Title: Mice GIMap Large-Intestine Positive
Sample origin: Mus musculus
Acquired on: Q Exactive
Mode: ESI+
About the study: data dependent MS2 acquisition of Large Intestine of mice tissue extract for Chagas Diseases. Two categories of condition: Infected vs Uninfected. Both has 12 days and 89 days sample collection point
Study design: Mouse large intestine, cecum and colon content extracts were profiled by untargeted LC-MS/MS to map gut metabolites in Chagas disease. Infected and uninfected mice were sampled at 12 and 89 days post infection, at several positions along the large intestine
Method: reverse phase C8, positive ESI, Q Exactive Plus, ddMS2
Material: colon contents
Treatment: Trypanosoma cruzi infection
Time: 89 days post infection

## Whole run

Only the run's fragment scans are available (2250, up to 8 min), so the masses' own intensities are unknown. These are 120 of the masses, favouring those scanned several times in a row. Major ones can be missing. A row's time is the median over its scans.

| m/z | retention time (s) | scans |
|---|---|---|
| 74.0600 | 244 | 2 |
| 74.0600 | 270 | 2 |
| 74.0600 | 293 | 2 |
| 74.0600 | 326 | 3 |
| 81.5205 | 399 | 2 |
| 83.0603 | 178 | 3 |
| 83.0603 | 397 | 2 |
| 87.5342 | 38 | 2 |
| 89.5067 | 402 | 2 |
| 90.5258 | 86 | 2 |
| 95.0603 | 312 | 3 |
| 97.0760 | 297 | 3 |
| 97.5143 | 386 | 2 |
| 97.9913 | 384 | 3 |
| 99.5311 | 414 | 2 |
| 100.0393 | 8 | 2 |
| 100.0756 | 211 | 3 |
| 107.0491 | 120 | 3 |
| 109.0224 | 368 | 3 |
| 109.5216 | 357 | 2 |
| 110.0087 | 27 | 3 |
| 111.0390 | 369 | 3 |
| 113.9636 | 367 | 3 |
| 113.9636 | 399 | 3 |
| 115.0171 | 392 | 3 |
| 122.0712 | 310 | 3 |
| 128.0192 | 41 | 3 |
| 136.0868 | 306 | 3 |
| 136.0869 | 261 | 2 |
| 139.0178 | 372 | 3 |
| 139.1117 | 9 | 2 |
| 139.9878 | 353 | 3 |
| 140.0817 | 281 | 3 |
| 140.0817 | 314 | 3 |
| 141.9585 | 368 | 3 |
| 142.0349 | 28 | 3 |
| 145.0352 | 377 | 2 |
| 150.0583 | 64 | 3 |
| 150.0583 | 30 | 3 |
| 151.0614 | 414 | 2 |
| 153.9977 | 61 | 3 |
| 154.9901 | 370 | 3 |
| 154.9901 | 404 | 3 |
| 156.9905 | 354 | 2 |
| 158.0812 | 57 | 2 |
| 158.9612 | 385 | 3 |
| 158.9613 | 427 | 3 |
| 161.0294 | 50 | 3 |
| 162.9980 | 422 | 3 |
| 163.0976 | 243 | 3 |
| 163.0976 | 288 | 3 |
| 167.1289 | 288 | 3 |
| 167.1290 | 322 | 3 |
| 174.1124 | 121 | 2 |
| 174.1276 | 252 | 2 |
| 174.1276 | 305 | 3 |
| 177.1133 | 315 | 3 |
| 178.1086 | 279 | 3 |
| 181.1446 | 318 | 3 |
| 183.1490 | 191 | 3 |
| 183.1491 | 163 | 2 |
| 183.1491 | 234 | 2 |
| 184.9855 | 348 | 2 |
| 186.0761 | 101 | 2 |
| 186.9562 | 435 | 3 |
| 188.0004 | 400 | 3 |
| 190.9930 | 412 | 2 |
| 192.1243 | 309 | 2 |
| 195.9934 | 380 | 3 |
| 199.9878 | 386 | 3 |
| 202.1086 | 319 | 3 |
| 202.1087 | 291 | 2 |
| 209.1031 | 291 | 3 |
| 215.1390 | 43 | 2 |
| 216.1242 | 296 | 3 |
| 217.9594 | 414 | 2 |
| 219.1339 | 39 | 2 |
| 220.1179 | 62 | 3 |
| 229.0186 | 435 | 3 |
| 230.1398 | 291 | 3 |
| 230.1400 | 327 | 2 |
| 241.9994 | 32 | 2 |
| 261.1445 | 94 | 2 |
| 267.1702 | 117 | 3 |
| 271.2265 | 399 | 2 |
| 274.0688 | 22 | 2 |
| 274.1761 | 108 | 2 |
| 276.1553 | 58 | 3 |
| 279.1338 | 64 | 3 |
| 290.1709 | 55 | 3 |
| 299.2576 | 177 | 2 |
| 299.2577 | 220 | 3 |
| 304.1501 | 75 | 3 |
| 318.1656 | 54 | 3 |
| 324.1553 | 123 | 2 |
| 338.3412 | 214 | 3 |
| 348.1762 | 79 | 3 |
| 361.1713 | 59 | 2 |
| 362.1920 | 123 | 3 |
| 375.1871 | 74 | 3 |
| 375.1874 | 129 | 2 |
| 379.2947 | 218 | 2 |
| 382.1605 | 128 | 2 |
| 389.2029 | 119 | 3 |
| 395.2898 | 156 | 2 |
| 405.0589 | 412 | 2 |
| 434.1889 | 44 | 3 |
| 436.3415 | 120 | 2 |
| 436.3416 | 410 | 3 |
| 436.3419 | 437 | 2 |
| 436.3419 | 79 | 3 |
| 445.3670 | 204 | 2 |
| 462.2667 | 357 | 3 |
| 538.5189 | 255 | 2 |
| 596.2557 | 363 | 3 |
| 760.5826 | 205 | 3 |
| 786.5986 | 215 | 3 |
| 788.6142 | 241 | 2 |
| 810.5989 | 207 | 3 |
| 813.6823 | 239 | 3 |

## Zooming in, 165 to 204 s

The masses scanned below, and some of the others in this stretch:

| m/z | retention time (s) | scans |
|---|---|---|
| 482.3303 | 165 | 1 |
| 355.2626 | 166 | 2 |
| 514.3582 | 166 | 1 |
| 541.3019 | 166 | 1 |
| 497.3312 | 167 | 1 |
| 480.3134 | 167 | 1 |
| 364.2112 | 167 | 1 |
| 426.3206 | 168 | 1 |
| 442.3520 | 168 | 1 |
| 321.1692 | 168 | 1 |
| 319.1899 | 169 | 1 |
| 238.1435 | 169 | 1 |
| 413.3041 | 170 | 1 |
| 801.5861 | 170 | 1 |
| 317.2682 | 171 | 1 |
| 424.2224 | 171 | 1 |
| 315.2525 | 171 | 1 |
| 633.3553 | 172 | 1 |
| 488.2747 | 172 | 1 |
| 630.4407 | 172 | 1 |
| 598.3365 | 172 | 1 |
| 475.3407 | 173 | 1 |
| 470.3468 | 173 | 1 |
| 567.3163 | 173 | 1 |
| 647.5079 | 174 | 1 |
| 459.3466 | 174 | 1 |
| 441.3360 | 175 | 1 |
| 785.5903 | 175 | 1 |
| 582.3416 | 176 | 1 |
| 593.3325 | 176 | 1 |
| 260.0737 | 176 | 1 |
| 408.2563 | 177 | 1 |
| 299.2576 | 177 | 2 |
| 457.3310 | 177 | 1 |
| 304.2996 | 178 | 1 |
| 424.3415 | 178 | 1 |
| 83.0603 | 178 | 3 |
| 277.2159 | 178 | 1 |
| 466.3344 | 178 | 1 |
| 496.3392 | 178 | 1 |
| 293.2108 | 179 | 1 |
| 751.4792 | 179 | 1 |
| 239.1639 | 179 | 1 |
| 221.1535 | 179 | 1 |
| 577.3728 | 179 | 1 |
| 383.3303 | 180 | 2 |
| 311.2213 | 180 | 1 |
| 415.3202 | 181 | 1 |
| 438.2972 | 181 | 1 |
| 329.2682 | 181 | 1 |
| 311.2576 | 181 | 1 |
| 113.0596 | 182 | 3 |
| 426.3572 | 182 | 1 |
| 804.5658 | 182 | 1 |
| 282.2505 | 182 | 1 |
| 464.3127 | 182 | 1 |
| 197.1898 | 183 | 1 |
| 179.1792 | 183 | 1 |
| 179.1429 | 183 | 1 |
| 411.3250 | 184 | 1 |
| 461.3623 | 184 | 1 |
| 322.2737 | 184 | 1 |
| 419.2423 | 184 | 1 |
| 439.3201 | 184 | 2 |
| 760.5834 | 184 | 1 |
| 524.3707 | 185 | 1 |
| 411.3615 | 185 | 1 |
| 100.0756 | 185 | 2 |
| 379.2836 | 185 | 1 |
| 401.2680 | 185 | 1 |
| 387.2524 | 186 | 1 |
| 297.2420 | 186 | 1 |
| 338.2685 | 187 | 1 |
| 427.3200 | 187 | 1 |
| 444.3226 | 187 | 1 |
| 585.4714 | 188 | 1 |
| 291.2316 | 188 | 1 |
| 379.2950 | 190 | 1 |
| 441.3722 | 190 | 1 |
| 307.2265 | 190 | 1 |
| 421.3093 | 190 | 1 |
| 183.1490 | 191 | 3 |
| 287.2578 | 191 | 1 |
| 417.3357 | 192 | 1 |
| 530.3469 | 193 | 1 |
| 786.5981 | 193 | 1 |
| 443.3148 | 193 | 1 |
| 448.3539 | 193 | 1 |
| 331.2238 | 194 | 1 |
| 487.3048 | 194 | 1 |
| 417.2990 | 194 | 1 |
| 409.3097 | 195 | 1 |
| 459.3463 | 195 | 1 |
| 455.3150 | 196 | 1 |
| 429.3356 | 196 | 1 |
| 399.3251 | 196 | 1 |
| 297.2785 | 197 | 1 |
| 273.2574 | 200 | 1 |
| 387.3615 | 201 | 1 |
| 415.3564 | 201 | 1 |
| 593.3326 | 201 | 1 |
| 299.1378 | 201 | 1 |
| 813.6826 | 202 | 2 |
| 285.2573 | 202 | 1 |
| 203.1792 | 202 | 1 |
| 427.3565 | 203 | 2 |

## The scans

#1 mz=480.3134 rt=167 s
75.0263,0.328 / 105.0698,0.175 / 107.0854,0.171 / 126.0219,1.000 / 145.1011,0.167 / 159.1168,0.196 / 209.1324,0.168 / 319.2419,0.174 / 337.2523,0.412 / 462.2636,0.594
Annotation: Tentative composition C27H46NO4S+. The call may need more than this one scan. Confidence 0.60.
Structure candidates for C27H45NO4S [M+H]+, most likely first: CSCCNC(=O)CCC(C)C1CCC2C3C(O)CC4CC(O)CCC4(C)C3CC(=O)C12C (in silico): 12%; none of these: 88%

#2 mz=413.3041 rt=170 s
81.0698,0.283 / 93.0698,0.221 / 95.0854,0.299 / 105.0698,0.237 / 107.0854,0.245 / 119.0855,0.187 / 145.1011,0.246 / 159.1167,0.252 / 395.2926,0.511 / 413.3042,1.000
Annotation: Composition C27H41O3+; not identified further. Confidence 1.00.

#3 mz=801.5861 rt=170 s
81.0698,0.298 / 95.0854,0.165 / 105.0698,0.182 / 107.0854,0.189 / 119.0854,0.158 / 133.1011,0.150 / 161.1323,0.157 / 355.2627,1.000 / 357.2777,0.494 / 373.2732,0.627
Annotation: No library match. Formula: undetermined. By mass alone: 119.0854 C9H11+, 107.0854 C8H11+, 105.0698 C8H9+, 95.0854 C7H11+, 81.0698 C6H9+.

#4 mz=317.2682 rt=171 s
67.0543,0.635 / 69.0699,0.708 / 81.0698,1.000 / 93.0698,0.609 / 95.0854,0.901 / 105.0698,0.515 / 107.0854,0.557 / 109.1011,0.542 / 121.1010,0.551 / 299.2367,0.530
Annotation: [M+H]+ of C18H36O4; probably 9,10-Dihydroxystearic acid, CCCCCCCCC(O)C(O)CCCCCCCC(=O)O or a near isomer. Confidence 0.80. Class: Fatty Acyls.

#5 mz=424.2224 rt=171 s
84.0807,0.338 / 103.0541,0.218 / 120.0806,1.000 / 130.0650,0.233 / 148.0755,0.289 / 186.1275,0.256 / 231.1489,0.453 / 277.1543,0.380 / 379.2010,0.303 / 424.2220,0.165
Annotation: C24H30N3O4+; most likely C24H29N3O4 as [M+H]+. No structure assigned. Confidence 0.78.

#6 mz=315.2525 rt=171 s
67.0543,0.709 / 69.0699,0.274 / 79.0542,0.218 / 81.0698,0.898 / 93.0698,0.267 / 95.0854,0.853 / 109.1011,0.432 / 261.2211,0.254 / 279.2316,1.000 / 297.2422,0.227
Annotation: Tentatively the lipid FA 18:1;O2 (C18H34O4, [M+H]+). Confidence 0.54.

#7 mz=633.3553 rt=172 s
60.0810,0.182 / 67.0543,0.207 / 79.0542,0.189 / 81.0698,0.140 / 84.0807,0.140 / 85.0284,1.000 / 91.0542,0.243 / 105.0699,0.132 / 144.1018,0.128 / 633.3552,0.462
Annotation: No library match. Tentative formulas, best first: C34H53N2O7S+ 0.08. By mass alone: 91.0542 C7H7+, 85.0284 C4H5O2+, 79.0542 C6H7+, 67.0543 C5H7+, 60.0810 C3H10N+.

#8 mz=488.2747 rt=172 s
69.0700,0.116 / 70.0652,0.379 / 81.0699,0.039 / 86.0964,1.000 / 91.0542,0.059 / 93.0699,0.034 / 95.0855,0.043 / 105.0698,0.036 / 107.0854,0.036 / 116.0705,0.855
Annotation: Tentative composition C26H38N3O6+. Confidence 0.88.

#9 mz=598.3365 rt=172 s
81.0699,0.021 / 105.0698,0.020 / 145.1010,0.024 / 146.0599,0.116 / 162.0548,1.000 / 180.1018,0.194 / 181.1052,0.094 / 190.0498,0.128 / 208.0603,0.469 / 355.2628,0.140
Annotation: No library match. Tentative formulas, best first: C34H48NO8+ 0.82.

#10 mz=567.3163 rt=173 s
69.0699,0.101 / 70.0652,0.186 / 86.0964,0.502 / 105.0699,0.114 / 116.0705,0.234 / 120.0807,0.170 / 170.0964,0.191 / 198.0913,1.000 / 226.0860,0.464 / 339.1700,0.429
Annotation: C31H43N4O6+; most likely C31H42N4O6 as [M+H]+. No structure assigned. Confidence 0.70.

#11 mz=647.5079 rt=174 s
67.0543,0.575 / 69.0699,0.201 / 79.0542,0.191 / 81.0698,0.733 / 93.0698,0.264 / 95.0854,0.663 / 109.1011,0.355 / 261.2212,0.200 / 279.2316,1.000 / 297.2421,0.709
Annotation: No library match. Tentative formulas, best first: C36H71O9+ 0.77. Top candidate: [M+H]+ of C36H70O9. By mass alone: 109.1011 C8H13+, 95.0854 C7H11+, 93.0698 C7H9+, 81.0698 C6H9+, 67.0543 C5H7+.

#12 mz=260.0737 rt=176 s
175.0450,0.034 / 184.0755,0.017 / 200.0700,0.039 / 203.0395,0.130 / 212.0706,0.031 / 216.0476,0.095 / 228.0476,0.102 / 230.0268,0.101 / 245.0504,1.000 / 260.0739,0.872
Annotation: C14H14NO2S+; most likely C14H13NO2S as [M+H]+. No structure assigned. Confidence 0.86.

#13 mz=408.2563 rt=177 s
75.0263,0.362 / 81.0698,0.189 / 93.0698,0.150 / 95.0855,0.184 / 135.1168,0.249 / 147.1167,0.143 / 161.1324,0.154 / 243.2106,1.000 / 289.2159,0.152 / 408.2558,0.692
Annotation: Tentative composition C23H38NO3S+. Confidence 0.57.

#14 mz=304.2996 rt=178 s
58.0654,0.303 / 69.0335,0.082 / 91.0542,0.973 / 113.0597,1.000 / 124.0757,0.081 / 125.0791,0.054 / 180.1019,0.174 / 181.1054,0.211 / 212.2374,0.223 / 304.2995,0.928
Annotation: Composition C21H38N+; not identified further. Confidence 1.00.

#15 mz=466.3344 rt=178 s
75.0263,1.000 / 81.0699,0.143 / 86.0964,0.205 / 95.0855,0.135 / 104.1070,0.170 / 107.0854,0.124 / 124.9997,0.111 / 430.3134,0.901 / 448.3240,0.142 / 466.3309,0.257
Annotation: Tentatively CSCCNC(=O)CCC(C)C1CCC2C3CCC4CC(O)CCC4(C)C3CC(O)C12C or a related isomer (C27H47NO3S, [M+H]+). Confidence 0.51.
Structure candidates for C27H47NO3S [M+H]+, most likely first: CSCCNC(=O)CCC(C)C1CCC2C3CCC4CC(O)CCC4(C)C3CC(O)C12C: 41%; CSCCNC(=O)CCC(C)C1CCC2C3C(O)CC4CC(O)CCC4(C)C3CCC12C: 10%; CSCCNC(=O)CCC(C)C1CCC2C3CC(O)C4CC(O)CCC4(C)C3CCC12C (in silico): 3%; none of these: 46%

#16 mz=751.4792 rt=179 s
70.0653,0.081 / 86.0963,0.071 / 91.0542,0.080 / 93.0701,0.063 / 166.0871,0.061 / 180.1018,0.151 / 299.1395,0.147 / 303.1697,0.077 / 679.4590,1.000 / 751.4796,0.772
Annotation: Tentative composition C36H72NaO14+. Another ion of the same compound would help confirm this. Confidence 0.71.

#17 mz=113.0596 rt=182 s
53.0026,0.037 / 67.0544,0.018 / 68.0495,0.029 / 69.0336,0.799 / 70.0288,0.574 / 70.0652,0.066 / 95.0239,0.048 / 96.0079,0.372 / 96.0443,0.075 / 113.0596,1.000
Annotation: Composition C6H9O2+; not identified further.

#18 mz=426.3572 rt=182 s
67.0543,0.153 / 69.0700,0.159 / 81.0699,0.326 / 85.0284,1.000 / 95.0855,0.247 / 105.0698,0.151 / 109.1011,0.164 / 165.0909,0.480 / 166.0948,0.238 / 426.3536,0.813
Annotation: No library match. Tentative formulas, best first: C25H48NO4+ 0.67. Top candidate: [M+H]+ of C25H47NO4. By mass alone: 109.1011 C8H13+, 95.0855 C7H11+, 85.0284 C4H5O2+, 81.0699 C6H9+, 69.0700 C5H9+.

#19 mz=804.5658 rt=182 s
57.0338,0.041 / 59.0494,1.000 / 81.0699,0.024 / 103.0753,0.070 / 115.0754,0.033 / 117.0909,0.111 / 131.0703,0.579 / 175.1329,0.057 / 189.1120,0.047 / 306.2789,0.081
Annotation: Tentative composition C39H82NO15+. Confidence 0.69.
Structure candidates for C39H78O15 [M+NH4]+, most likely first: CC(O)COC(C)COC(C)COC(C)COC(C)COC(C)COC(C)COC(C)COC(C)COC(C)COC(C)COC(C)COC(C)C(=O)O (in silico): 11%; CC(O)COC(C)COC(C)COC(C)COC(C)COC(C)COC(C)COC(C)COC(C)COC(C)COC(C)COC(C)COCCC(=O)O: 6%; none of these: 83%

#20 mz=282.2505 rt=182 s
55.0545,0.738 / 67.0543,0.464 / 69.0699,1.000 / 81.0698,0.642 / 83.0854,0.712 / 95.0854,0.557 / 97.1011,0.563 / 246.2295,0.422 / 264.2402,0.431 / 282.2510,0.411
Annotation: Tentative composition C18H33O2+. The selected precursor is its M+1 isotope peak. Confidence 0.64.

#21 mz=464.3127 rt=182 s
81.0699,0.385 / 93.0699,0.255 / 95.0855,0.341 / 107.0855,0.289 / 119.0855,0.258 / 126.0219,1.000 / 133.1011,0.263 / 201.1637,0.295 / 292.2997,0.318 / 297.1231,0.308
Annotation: Tentative composition C25H47KNO4+. Another ion of the same compound would help confirm this. Confidence 0.73.

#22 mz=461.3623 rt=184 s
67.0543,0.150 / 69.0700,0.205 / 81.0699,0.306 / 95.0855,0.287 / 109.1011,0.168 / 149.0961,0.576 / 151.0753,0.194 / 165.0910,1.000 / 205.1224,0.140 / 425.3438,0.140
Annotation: Tentatively 13'-carboxy-alpha-tocopherol, Cc1c(C)c2c(c(C)c1O)CCC(C)(CCCC(C)CCCC(C)CCCC(C)C(=O)O)O2 or a related isomer (C29H48O4, [M+H]+). Confidence 0.51.

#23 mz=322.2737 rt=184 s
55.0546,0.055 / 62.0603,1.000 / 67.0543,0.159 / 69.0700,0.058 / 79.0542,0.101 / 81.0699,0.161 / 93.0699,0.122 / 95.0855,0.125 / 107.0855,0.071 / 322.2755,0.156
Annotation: Tentatively the lipid NAE 18:3 (C20H35NO2, [M+H]+). Confidence 0.98.

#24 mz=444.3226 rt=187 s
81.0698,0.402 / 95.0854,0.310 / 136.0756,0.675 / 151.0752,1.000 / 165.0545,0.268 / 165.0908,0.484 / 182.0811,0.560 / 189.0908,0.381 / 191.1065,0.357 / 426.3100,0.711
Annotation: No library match. Tentative formulas, best first: C26H42N3O3+ 0.78. Top candidate: [M+H]+ of C26H41N3O3. By mass alone: 136.0756 C8H10NO+, 95.0854 C7H11+, 81.0698 C6H9+.

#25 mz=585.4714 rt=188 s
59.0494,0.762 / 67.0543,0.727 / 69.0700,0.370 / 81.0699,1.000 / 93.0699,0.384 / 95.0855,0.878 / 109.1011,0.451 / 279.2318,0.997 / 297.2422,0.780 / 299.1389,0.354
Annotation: Tentative composition C34H65O7+.

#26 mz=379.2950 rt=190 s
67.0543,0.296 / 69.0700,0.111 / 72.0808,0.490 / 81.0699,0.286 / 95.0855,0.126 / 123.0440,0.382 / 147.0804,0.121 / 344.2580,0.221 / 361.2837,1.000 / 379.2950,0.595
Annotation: C22H39N2O3+; most likely C22H38N2O3 as [M+H]+. No structure assigned. Confidence 0.73.

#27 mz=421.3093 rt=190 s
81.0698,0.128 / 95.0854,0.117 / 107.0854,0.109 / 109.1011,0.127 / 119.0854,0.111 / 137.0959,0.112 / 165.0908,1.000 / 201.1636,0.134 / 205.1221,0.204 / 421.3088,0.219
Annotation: Tentative composition C29H41O2+. Confidence 0.76.
Structure candidates, most likely first: CC(C)=CCCC(C)=CC=CC(C)=CC=CC1(C)CCc2c(C)c(O)c(C)c(C)c2O1 as [M+H]+: 19%; COc1cc(C)c(OC)c(CC=C(C)CC(O)C=C(C)CCC=C(C)C(O)CC=C(C)C)c1 as [M+H-2H2O]+ (in silico): 5%; CC(=CCCC(C)=CCCC1(C)CCc2c(C)c(O)c(C)c(C)c2O1)CCC=C(CO)CO as [M+H-2H2O]+: 3%; none of these: 73%

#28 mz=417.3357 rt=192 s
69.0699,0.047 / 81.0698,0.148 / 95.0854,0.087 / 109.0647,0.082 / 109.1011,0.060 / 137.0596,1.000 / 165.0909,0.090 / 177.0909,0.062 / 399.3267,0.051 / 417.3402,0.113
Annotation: Composition C27H45O3+; not identified further. This scan alone may not settle the call. Confidence 0.95.
Structure candidates for C27H44O3 [M+H]+, most likely first: Calcitriol, C=C1C(=CC=C2CCCC3(C)C2CCC3C(C)CCCC(C)(C)O)CC(O)CC1O: 16%; Secalciferol, C=C1CCC(O)CC1=CC=C1CCCC2(C)C1CCC2C(C)CCC(O)C(C)(C)O: 7%; CC(C)CCCC(C)C1CCC2C3CCC4=CC(=O)C(O)(O)CC4(C)C3CCC12C: 5%; CC(C)CCCC(C)C1CCC2C3CCC4=CC(=O)CC(O)(O)C4(C)C3CCC12C: 4%; none of these: 68%

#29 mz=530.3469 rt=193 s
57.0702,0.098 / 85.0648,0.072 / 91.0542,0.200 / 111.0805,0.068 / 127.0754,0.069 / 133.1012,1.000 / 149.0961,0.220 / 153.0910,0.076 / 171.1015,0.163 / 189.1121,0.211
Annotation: C31H48NO6+; most likely C31H44O6 as [M+NH4]+. No structure assigned. Confidence 0.90.

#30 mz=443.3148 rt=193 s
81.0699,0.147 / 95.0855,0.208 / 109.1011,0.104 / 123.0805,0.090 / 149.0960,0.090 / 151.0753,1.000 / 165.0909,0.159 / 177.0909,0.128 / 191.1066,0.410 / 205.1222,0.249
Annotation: C28H43O4+; most likely C28H42O4 as [M+H]+. No structure assigned. Confidence 0.89.
Structure candidates for C28H42O4 [M+H]+, most likely first: CC(=CCCC1(C)CCc2c(C)c(O)cc(C)c2O1)CCC=C(C)CCCC(C)C(=O)O: 14%; CC(=CCCC1(C)CCc2cc(O)c(C)c(C)c2O1)CCC=C(C)CCCC(C)C(=O)O (in silico): 10%; COC(=O)C(C)CCCC(C)=CCCC(C)=CCCC1(C)CCc2cc(O)cc(C)c2O1: 8%; COc1cc(C)c2c(c1)CCC(C)(CCC=C(C)CCC=C(C)CCCC(C)C(=O)O)O2: 7%; none of these: 61%

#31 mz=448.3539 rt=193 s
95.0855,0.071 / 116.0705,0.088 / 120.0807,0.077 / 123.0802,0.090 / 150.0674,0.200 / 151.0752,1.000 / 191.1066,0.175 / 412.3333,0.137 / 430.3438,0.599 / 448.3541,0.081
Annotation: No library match. Tentative formulas, best first: C26H46N3O3+ 0.77. Top candidate: [M+H]+ of C26H45N3O3. Losses from the precursor: H2O to 430.3438, 2 H2O to 412.3333. By mass alone: 123.0802 C8H11O+, 120.0807 C8H10N+, 116.0705 C5H10NO2+, 95.0855 C7H11+.

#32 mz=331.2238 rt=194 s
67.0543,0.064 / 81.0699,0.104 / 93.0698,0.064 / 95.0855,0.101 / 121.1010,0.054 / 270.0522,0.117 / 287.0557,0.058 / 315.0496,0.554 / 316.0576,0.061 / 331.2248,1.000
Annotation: Tentative composition C19H32NaO3+.

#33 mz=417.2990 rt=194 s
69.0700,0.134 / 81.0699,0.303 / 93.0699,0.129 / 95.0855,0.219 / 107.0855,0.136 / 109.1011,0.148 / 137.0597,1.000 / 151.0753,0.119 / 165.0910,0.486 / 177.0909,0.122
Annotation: Tentative composition C26H41O4+. Confidence 0.76.

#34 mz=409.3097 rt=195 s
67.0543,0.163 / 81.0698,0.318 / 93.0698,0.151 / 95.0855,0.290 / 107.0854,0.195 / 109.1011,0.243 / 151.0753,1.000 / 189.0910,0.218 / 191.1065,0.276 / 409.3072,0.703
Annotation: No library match. Tentative formulas, best first: C28H41O2+ 0.80. By mass alone: 109.1011 C8H13+, 107.0854 C8H11+, 95.0855 C7H11+, 81.0698 C6H9+, 67.0543 C5H7+.

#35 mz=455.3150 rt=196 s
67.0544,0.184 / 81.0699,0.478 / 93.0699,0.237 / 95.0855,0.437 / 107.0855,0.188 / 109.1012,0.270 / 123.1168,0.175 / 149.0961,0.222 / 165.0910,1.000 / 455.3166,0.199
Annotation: Tentatively 13'-carboxy-alpha-tocotrienol, CC(=CCCC(C)=CCCC1(C)CCc2c(C)c(O)c(C)c(C)c2O1)CCC=C(C)C(=O)O or a related isomer (C29H42O4, [M+H]+). Confidence 0.51.
Structure candidates for C29H42O4 [M+H]+, most likely first: 13'-carboxy-alpha-tocotrienol, CC(=CCCC(C)=CCCC1(C)CCc2c(C)c(O)c(C)c(C)c2O1)CCC=C(C)C(=O)O: 36%; CC(=CCCC1(C)CCc2cc(O)c(C)c(C)c2O1)CCC=C(C)CC(C)C=C(C)C(=O)O: 7%; none of these: 57%

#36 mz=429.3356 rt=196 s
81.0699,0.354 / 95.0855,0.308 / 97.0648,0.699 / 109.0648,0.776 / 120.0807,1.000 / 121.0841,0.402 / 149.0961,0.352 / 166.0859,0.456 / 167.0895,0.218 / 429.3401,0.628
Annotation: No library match. Formula: undetermined. By mass alone: 149.0961 C10H13O+, 120.0807 C8H10N+, 109.0648 C7H9O+, 97.0648 C6H9O+, 81.0699 C6H9+.

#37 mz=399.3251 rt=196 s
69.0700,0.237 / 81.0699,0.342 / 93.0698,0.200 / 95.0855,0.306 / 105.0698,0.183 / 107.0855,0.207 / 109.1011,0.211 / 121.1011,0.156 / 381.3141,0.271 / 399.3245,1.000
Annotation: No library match. Formula: undetermined. Losses from the precursor: H2O to 381.3141. By mass alone: 109.1011 C8H13+, 107.0855 C8H11+, 95.0855 C7H11+, 81.0699 C6H9+, 69.0700 C5H9+.

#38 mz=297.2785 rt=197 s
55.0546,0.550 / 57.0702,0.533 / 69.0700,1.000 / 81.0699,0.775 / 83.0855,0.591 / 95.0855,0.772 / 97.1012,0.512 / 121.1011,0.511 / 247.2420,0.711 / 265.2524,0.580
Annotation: Tentatively the lipid FA 18:1 methyl ester (C19H36O2, [M+H]+). Confidence 0.65.

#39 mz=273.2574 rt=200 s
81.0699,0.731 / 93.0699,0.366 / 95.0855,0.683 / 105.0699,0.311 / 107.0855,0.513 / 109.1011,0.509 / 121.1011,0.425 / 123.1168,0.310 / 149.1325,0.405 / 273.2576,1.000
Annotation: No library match. Formula: undetermined. By mass alone: 121.1011 C9H13+, 109.1011 C8H13+, 107.0855 C8H11+, 95.0855 C7H11+, 81.0699 C6H9+.

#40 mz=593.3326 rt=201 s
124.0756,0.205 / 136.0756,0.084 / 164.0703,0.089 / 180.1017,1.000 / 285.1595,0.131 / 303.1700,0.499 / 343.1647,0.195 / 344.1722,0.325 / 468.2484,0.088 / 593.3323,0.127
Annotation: Likely Urobilinogen, CCC1=C(C)C(Cc2[nH]c(Cc3[nH]c(CC4NC(=O)C(C)=C4CC)c(C)c3CCC(=O)O)c(CCC(=O)O)c2C)NC1=O (C33H44N4O6, [M+H]+). Confidence 0.70.
Structure candidates for C33H44N4O6 [M+H]+, most likely first: Urobilinogen, CCC1=C(C)C(Cc2[nH]c(Cc3[nH]c(CC4NC(=O)C(C)=C4CC)c(C)c3CCC(=O)O)c(CCC(=O)O)c2C)NC1=O: 70%; CCC1=C(C)C(Cc2[nH]c(Cc3[nH]c(CC4NC(=O)C(CC)=C4C)c(C)c3CCC(=O)O)c(CCC(=O)O)c2C)NC1=O: 6%; none of these: 24%

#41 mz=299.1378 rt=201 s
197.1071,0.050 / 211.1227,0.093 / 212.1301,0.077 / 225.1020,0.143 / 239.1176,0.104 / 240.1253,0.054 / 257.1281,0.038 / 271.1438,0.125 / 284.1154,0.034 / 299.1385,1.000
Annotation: C17H19N2O3+; most likely C17H18N2O3 as [M+H]+. No structure assigned. Confidence 0.79.

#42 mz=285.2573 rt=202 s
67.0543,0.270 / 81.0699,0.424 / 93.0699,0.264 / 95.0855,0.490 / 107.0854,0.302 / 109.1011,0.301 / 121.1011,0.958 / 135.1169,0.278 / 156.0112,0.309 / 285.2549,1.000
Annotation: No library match. Tentative formulas, best first: C21H33+ 0.78. By mass alone: 121.1011 C9H13+, 109.1011 C8H13+, 107.0854 C8H11+, 95.0855 C7H11+, 81.0699 C6H9+.

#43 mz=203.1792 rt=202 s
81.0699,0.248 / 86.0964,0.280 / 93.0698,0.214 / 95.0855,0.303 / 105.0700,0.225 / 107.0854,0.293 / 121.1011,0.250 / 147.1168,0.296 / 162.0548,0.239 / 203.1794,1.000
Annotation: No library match. Formula: undetermined. Losses from the precursor: C4H8 to 147.1168. By mass alone: 147.1168 C11H15+, 121.1011 C9H13+, 107.0854 C8H11+, 95.0855 C7H11+, 81.0699 C6H9+.

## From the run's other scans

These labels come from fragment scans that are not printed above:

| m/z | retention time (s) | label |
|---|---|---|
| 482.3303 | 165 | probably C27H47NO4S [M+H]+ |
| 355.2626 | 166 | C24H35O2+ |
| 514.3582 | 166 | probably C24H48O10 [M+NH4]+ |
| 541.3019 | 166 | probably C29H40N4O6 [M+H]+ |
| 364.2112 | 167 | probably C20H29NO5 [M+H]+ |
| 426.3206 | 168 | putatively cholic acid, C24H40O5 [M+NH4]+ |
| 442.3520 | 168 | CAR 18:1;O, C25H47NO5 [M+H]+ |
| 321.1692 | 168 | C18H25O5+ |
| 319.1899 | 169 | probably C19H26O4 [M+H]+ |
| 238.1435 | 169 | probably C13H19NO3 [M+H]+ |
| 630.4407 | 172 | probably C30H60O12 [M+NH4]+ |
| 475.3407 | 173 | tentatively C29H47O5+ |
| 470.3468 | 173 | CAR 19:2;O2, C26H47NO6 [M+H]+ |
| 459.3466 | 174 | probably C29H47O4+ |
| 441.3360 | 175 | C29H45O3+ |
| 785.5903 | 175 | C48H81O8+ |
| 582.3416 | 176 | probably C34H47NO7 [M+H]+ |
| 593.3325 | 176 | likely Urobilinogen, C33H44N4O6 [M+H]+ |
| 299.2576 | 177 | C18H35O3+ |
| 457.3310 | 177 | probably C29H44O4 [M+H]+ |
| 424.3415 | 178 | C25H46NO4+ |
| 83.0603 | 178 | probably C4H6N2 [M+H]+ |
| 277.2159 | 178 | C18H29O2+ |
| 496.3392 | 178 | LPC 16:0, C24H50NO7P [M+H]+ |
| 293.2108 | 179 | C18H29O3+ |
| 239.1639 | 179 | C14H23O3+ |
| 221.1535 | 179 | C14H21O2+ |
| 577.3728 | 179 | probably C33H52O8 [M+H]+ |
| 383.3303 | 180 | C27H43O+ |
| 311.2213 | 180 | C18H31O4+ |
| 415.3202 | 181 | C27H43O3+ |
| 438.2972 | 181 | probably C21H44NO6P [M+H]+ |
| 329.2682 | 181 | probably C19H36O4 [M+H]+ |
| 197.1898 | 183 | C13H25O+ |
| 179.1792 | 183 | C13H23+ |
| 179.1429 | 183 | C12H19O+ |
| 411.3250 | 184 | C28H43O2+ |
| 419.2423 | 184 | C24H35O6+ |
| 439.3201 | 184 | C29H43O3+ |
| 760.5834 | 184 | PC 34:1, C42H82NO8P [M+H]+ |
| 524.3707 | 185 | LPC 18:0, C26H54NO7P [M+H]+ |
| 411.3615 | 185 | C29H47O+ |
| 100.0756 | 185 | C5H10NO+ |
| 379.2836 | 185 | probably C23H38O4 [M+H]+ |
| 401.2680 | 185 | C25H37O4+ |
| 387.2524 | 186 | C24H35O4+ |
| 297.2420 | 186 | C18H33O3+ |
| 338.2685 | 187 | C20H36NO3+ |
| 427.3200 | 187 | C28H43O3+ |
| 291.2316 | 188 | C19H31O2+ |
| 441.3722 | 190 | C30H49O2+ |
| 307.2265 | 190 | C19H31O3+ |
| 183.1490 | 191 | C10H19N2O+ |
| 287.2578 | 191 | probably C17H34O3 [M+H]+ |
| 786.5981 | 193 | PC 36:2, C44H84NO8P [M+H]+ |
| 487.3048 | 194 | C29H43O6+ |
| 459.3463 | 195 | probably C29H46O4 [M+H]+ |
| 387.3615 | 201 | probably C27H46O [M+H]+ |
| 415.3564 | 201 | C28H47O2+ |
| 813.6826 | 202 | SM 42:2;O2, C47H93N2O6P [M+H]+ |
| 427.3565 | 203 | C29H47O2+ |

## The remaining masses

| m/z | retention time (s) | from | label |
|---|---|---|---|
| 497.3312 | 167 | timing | probably [M+H]+ of the molecule that gives 514.3582 (C24H48O10) |
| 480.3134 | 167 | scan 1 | tentatively C27H46NO4S+ |
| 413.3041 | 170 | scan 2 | C27H41O3+ |
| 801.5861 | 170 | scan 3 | unknown |
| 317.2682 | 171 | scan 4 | likely 9,10-Dihydroxystearic acid or an isomer, C18H36O4 [M+H]+ |
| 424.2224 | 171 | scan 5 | probably C24H29N3O4 [M+H]+ |
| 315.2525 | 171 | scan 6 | tentatively FA 18:1;O2, C18H34O4 [M+H]+ |
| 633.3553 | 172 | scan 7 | unknown |
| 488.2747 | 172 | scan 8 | tentatively C26H38N3O6+ |
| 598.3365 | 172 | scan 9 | unknown |
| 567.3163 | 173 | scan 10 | probably C31H42N4O6 [M+H]+ |
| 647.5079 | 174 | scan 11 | unknown |
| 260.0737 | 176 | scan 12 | probably C14H13NO2S [M+H]+ |
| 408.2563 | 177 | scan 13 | tentatively C23H38NO3S+ |
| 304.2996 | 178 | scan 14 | C21H38N+ |
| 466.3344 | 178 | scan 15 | tentatively CSCCNC(=O)CCC(C)C1CCC2C3CCC4CC(O)CCC4(C)C3CC(O)C12C or an isomer, C27H47NO3S [M+H]+ |
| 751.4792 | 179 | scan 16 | tentatively C36H72NaO14+ |
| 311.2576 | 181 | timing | probably [M+H-H2O]+ of the molecule that gives 329.2682 (C19H36O4) |
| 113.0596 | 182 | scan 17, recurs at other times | probably C6H9O2+ (perhaps background, or a peak's tail) |
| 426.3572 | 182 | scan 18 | unknown |
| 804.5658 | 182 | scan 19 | tentatively C39H82NO15+ |
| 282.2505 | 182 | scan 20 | perhaps an isotope peak of C18H33O2+ |
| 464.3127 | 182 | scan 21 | tentatively C25H47KNO4+ |
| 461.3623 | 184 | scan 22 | tentatively 13'-carboxy-alpha-tocopherol or an isomer, C29H48O4 [M+H]+ |
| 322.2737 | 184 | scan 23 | tentatively NAE 18:3, C20H35NO2 [M+H]+ |
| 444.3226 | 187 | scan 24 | unknown |
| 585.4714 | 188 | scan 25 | tentatively C34H65O7+ |
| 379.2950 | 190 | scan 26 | probably C22H38N2O3 [M+H]+ |
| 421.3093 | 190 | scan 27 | tentatively C29H41O2+ |
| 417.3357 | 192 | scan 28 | probably C27H45O3+ |
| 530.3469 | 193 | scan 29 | probably C31H44O6 [M+NH4]+ |
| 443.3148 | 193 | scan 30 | probably C28H42O4 [M+H]+ |
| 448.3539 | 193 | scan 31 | unknown |
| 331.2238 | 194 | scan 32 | tentatively C19H32NaO3+ |
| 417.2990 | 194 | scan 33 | tentatively C26H41O4+ |
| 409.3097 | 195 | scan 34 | unknown |
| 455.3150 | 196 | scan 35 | tentatively 13'-carboxy-alpha-tocotrienol or an isomer, C29H42O4 [M+H]+ |
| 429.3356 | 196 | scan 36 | unknown |
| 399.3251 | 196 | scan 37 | unknown |
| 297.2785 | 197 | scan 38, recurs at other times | tentatively FA 18:1 methyl ester, C19H36O2 [M+H]+ (perhaps background, or a peak's tail) |
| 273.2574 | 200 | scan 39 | unknown |
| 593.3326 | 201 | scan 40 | likely Urobilinogen, C33H44N4O6 [M+H]+ |
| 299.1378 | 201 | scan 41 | probably C17H18N2O3 [M+H]+ |
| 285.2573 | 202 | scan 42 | unknown |
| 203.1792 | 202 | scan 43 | unknown |

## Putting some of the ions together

- At 166 s, 2 masses probably come from one molecule, C24H48O10: 514.3582 [M+NH4]+ and 497.3312 [M+H]+.
- At 181 s, 2 masses probably come from one molecule, C19H36O4: 329.2682 [M+H]+ and 311.2576 [M+H-H2O]+.